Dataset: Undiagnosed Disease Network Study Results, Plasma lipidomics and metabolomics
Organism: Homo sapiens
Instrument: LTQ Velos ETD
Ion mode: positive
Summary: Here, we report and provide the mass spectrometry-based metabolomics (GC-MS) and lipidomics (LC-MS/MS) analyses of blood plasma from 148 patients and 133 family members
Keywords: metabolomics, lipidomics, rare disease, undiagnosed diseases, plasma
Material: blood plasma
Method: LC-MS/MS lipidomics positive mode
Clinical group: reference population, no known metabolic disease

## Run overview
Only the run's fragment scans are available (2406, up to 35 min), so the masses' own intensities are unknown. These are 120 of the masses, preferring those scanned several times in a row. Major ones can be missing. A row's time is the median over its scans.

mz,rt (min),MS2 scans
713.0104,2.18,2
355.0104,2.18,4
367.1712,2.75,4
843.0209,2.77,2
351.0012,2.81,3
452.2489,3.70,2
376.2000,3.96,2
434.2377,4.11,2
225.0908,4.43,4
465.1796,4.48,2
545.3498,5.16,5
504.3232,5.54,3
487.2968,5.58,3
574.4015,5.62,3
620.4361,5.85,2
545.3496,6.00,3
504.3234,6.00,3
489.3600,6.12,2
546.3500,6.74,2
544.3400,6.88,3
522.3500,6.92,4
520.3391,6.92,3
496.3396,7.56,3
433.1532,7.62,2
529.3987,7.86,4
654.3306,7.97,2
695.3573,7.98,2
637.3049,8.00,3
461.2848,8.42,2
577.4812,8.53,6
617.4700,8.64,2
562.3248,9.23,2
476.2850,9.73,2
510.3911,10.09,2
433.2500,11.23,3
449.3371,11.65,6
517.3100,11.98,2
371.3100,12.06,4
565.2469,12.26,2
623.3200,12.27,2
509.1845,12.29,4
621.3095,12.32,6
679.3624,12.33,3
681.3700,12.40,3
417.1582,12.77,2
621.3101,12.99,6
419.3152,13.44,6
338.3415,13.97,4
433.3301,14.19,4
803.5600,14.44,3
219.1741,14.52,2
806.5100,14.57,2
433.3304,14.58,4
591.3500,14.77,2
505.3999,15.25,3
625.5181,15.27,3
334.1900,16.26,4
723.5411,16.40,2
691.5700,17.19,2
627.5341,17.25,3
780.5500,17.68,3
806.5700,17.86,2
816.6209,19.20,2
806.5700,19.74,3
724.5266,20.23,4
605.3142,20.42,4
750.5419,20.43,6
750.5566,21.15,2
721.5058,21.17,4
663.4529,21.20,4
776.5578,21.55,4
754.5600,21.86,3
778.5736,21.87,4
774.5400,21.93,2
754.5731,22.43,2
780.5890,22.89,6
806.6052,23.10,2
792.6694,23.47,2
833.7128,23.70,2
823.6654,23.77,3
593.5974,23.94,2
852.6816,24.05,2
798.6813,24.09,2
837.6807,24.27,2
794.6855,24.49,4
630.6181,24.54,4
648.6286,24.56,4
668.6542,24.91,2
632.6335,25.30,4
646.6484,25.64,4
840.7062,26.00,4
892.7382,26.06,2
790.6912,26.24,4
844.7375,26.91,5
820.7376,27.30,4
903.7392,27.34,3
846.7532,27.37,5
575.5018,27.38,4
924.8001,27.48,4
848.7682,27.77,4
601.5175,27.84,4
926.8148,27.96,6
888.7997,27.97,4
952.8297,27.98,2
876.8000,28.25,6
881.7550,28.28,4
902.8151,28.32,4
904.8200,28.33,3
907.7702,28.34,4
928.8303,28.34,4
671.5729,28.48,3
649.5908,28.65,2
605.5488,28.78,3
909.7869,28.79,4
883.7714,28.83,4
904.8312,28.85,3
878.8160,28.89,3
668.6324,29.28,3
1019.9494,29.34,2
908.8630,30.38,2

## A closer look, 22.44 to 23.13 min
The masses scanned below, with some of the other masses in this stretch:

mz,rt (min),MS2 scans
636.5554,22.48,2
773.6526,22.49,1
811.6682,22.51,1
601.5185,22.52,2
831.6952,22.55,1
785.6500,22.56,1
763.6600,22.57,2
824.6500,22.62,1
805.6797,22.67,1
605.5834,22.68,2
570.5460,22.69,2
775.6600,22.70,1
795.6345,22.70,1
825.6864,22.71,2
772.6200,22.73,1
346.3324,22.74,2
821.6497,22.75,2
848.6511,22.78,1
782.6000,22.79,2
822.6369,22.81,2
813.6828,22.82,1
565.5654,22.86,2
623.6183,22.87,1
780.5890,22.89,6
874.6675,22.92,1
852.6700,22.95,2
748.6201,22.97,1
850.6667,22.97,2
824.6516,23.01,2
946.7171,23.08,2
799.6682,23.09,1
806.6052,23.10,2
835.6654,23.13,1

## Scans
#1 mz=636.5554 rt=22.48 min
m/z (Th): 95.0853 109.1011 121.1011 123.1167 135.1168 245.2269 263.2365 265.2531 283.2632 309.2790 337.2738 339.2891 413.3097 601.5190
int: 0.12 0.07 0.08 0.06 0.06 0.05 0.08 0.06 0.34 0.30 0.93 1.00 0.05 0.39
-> DG 18:1_18:2, C39H70O5, [M+NH4]+; diacylglycerol by its class-specific fragments. Double-bond positions are not determined.
Assigned peaks: 95.0853 = C7H11+ | 109.1011 = C8H13+ | 121.1011 = C9H13+ | 123.1167 = C9H15+ | 135.1168 = C10H15+ | 245.2269 = C18H29+ | 263.2365 = C18H31O+ | 265.2531 = C18H33O+ | 283.2632 = C18H35O2+ | 309.2790 = C20H37O2+ | 337.2738 = C21H37O3+ | 339.2891 = C21H39O3+ | 601.5190 = C39H69O4+ loss of H2O + NH3

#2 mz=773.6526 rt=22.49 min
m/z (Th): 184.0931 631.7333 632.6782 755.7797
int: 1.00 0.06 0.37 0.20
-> Best ion formula, uncertain: C44H90N2O6P+.

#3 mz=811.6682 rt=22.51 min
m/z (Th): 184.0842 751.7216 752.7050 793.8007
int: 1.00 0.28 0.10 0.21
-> Likely the lipid SM 42:3;O2 (C47H91N2O6P, [M+H]+). This scan alone may not settle the call.
Assigned peaks: 184.0842 = C8H12N2O3+•

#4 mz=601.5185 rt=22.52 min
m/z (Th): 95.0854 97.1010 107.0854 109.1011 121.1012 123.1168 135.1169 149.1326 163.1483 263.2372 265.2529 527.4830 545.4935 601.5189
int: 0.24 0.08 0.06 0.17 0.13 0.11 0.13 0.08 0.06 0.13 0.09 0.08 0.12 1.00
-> Elutes with scan 1, and the two masses fit one molecule, C39H70O5, as [M+NH4]+ there and [M+H-H2O]+ here. The ion is then C39H69O4+.
Assigned peaks: 95.0854 = C7H11+ | 97.1010 = C7H13+ | 107.0854 = C8H11+ | 109.1011 = C8H13+ | 121.1012 = C9H13+ | 123.1168 = C9H15+ | 135.1169 = C10H15+ | 149.1326 = C11H17+ | 163.1483 = C12H19+ | 263.2372 = C18H31O+ | 265.2529 = C18H33O+ | 527.4830 = C36H63O2+ loss of C3H6O2 | 545.4935 = C36H65O3+ loss of C3H4O | 601.5189 = C39H69O4+ (precursor)

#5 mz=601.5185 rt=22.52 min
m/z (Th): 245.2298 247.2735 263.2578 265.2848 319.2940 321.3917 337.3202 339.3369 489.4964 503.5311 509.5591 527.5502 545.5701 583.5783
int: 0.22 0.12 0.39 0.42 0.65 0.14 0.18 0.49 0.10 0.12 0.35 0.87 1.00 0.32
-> Elutes with scan 1, and together they fit one molecule, C39H70O5, as [M+NH4]+ there and [M+H-H2O]+ here. So this ion is probably C39H69O4+.

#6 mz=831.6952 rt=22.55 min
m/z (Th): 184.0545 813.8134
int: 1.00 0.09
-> Best ion formula, uncertain: C47H96N2O7P+. This scan alone may not settle the call.

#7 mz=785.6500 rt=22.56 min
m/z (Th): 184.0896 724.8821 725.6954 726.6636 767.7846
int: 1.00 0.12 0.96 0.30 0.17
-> Best ion formula, uncertain: C45H90N2O6P+. This scan alone may not settle the call.

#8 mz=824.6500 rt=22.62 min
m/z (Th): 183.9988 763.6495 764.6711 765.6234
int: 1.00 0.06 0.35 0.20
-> Best ion formula, uncertain: C48H91NO7P+. This scan alone may not settle the call.

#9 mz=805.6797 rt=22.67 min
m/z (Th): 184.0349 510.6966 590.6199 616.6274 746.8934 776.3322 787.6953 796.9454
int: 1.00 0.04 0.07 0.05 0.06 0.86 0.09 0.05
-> Best ion formula, uncertain: C45H94N2O7P+. This scan alone may not settle the call.

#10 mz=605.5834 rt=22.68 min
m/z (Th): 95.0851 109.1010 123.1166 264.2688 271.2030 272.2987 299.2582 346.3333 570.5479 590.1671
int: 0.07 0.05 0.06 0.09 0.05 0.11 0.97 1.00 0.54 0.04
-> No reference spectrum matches. Formula: undetermined. Mass differences fit H2O + NH3 to 570.5479. Low-mass fragments fit 123.1166 C9H15+, 109.1010 C8H13+, 95.0851 C7H11+.

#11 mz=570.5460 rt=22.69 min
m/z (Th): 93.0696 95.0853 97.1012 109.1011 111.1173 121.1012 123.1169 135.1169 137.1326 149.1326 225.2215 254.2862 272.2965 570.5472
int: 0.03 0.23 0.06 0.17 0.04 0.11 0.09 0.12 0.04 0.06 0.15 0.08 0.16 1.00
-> Best ion formula, uncertain: C35H72NO4+. This scan alone may not settle the call.
Assigned peaks: 93.0696 = C7H9+ | 95.0853 = C7H11+ | 97.1012 = C7H13+ | 109.1011 = C8H13+ | 111.1173 = C8H15+ | 121.1012 = C9H13+ | 123.1169 = C9H15+ | 135.1169 = C10H15+ | 137.1326 = C10H17+ | 149.1326 = C11H17+ | 225.2215 = C15H29O+ | 570.5472 = C35H72NO4+ (precursor)

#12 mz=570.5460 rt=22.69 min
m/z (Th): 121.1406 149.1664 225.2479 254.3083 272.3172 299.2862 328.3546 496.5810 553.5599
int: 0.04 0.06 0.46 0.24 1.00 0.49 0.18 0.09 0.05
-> Best ion formula, uncertain: C35H72NO4+. This scan alone may not settle the call.

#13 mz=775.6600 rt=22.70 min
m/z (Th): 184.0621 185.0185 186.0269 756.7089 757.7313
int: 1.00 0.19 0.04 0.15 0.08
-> Best ion formula, uncertain: C44H90N2O6P+. The selected precursor is its M+2 isotope peak.

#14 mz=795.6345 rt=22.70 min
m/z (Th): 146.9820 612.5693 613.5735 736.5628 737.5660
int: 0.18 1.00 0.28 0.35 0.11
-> Ion C44H89N2NaO6P+, likely [M+Na]+ of C44H89N2O6P; structure open. Likely class: Sphingolipids.
Assigned peaks: 146.9820 = C2H5NaO4P+ | 736.5628 = C41H80NNaO6P+ loss of C3H9N

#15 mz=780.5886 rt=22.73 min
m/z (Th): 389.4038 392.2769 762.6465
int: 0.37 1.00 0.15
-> Ion formula C45H83NO7P+; adduct and structure open. This scan alone may not settle the call.

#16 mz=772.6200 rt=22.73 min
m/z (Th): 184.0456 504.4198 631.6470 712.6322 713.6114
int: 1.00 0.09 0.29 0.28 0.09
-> Best ion formula, uncertain: C44H87NO7P+. This scan alone may not settle the call.

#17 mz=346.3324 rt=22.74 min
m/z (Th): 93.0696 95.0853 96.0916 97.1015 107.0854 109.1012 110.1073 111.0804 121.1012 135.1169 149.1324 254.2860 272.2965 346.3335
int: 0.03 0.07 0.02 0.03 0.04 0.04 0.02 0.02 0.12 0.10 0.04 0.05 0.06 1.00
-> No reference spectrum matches. Ranked ion formulas (unconfirmed): C20H44NO3+ 0.22. Low-mass fragments fit 135.1169 C10H15+, 121.1012 C9H13+, 111.0804 C7H11O+, 109.1012 C8H13+, 107.0854 C8H11+, 97.1015 C7H13+, 95.0853 C7H11+, 93.0696 C7H9+.

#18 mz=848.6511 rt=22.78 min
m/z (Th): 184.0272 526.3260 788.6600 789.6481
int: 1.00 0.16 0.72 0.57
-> Best ion formula, uncertain: C50H91NO7P+. This scan alone may not settle the call.

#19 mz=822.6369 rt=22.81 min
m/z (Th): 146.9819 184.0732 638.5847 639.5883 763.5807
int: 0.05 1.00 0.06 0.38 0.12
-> Tentatively the lipid PC O-40:5 (C48H88NO7P, [M+H]+).
Assigned peaks: 184.0732 = C5H15NO4P+ | 639.5883 = C47H75+

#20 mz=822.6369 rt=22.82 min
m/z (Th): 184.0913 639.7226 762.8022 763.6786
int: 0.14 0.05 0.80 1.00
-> Best ion formula, uncertain: C48H89NO7P+. This scan alone may not settle the call. Much of the strong signal is not assigned to this ion.

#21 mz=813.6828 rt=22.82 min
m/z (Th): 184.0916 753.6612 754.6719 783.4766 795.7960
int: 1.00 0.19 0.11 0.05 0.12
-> Best ion formula, uncertain: C47H94N2O6P+. This scan alone may not settle the call. Much of the strong signal is not assigned to this ion.

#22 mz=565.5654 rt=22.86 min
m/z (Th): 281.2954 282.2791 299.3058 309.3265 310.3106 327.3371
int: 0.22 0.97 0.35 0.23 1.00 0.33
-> [M+H]+ of C36H72N2O2; probably N-[2-(hexadecanoylamino)ethyl]octadecanamide, CCCCCCCCCCCCCCCCCC(=O)NCCNC(=O)CCCCCCCCCCCCCCC or a near isomer. Likely class: Fatty Acyls.
Assigned peaks: 281.2954 = C18H37N2+ | 282.2791 = C18H36NO+ | 299.3058 = C18H39N2O+ | 309.3265 = C20H41N2+ | 310.3106 = C20H40NO+ | 327.3371 = C20H43N2O+

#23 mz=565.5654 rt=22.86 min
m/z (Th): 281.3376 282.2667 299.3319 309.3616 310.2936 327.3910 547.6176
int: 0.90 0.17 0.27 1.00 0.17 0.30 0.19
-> Ion formula C36H73N2O2+; adduct and structure open. This scan alone may not settle the call. Much of the strong signal is not assigned to this ion.

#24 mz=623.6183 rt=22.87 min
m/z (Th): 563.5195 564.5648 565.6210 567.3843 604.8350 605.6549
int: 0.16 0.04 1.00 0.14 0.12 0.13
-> Reads as inorganic or metal-containing ion. This scan alone may not settle the call.

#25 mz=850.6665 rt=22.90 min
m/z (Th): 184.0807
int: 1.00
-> Best ion formula, uncertain: C50H93NO7P+. This scan alone may not settle the call.

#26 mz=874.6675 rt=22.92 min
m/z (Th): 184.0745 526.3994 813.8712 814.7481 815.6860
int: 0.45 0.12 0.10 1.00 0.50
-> Best ion formula, uncertain: C52H93NO7P+. Much of the strong signal is not assigned to this ion.

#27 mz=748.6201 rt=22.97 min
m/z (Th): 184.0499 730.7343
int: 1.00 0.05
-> Best ion formula, uncertain: C42H87NO7P+. Likely class: Glycerophospholipids. This scan alone may not settle the call.

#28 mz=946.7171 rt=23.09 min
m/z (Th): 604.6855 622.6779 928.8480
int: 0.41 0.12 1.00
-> Best ion formula, uncertain: C52H100NO13+. This scan alone may not settle the call. Much of the strong signal is not assigned to this ion.

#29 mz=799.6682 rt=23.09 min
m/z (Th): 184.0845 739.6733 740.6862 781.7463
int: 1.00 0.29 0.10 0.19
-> Likely the lipid SM 41:2;O2 (C46H91N2O6P, [M+H]+). This scan alone may not settle the call.
Assigned peaks: 184.0845 = C8H12N2O3+•

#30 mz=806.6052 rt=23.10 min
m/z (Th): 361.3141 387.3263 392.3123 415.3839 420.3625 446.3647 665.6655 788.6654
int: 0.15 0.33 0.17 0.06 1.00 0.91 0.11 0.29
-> Ion formula C47H85NO7P+; adduct and structure open. This scan alone may not settle the call.

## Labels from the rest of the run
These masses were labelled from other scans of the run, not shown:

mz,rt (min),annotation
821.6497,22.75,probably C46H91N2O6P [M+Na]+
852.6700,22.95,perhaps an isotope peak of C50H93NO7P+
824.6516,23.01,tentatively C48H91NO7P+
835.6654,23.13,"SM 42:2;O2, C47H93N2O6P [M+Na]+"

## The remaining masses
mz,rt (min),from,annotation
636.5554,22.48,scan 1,"DG 18:1_18:2, C39H70O5 [M+NH4]+"
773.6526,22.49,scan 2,tentatively C44H90N2O6P+
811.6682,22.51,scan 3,"likely SM 42:3;O2, C47H91N2O6P [M+H]+"
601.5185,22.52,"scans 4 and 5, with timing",probably [M+H-H2O]+ of the molecule that gives 636.5554 (DG 18:1_18:2)
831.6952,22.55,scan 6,tentatively C47H96N2O7P+
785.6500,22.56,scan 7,tentatively C45H90N2O6P+
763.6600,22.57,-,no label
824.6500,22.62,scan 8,tentatively C48H91NO7P+
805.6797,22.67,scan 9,tentatively C45H94N2O7P+
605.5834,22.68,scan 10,no label
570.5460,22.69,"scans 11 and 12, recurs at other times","tentatively C35H72NO4+ (perhaps background, or a peak's tail)"
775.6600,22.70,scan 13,perhaps an isotope peak of C44H90N2O6P+
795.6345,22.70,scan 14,probably C44H89N2O6P [M+Na]+
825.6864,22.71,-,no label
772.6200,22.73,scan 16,tentatively C44H87NO7P+
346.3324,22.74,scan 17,no label
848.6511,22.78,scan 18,tentatively C50H91NO7P+
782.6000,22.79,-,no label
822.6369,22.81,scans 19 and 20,"tentatively PC O-40:5, C48H88NO7P [M+H]+"
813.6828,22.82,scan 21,tentatively C47H94N2O6P+ (the spectrum may be mixed)
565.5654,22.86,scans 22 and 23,"likely N-[2-(hexadecanoylamino)ethyl]octadecanamide or an isomer, C36H72N2O2 [M+H]+, usually a lab contaminant"
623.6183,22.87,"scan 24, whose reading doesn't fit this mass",no label
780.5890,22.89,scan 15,probably C45H83NO7P+
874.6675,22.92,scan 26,tentatively C52H93NO7P+ (the spectrum may be mixed)
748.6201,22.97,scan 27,tentatively C42H87NO7P+
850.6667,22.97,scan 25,tentatively C50H93NO7P+
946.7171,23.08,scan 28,tentatively C52H100NO13+ (the spectrum may be mixed)
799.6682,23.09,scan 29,"likely SM 41:2;O2, C46H91N2O6P [M+H]+"
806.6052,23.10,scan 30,probably C47H85NO7P+

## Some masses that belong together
- At 22.48 min, 2 masses probably come from one molecule, DG 18:1_18:2 (C39H70O5): 636.5554 [M+NH4]+ and 601.5185 [M+H-H2O]+.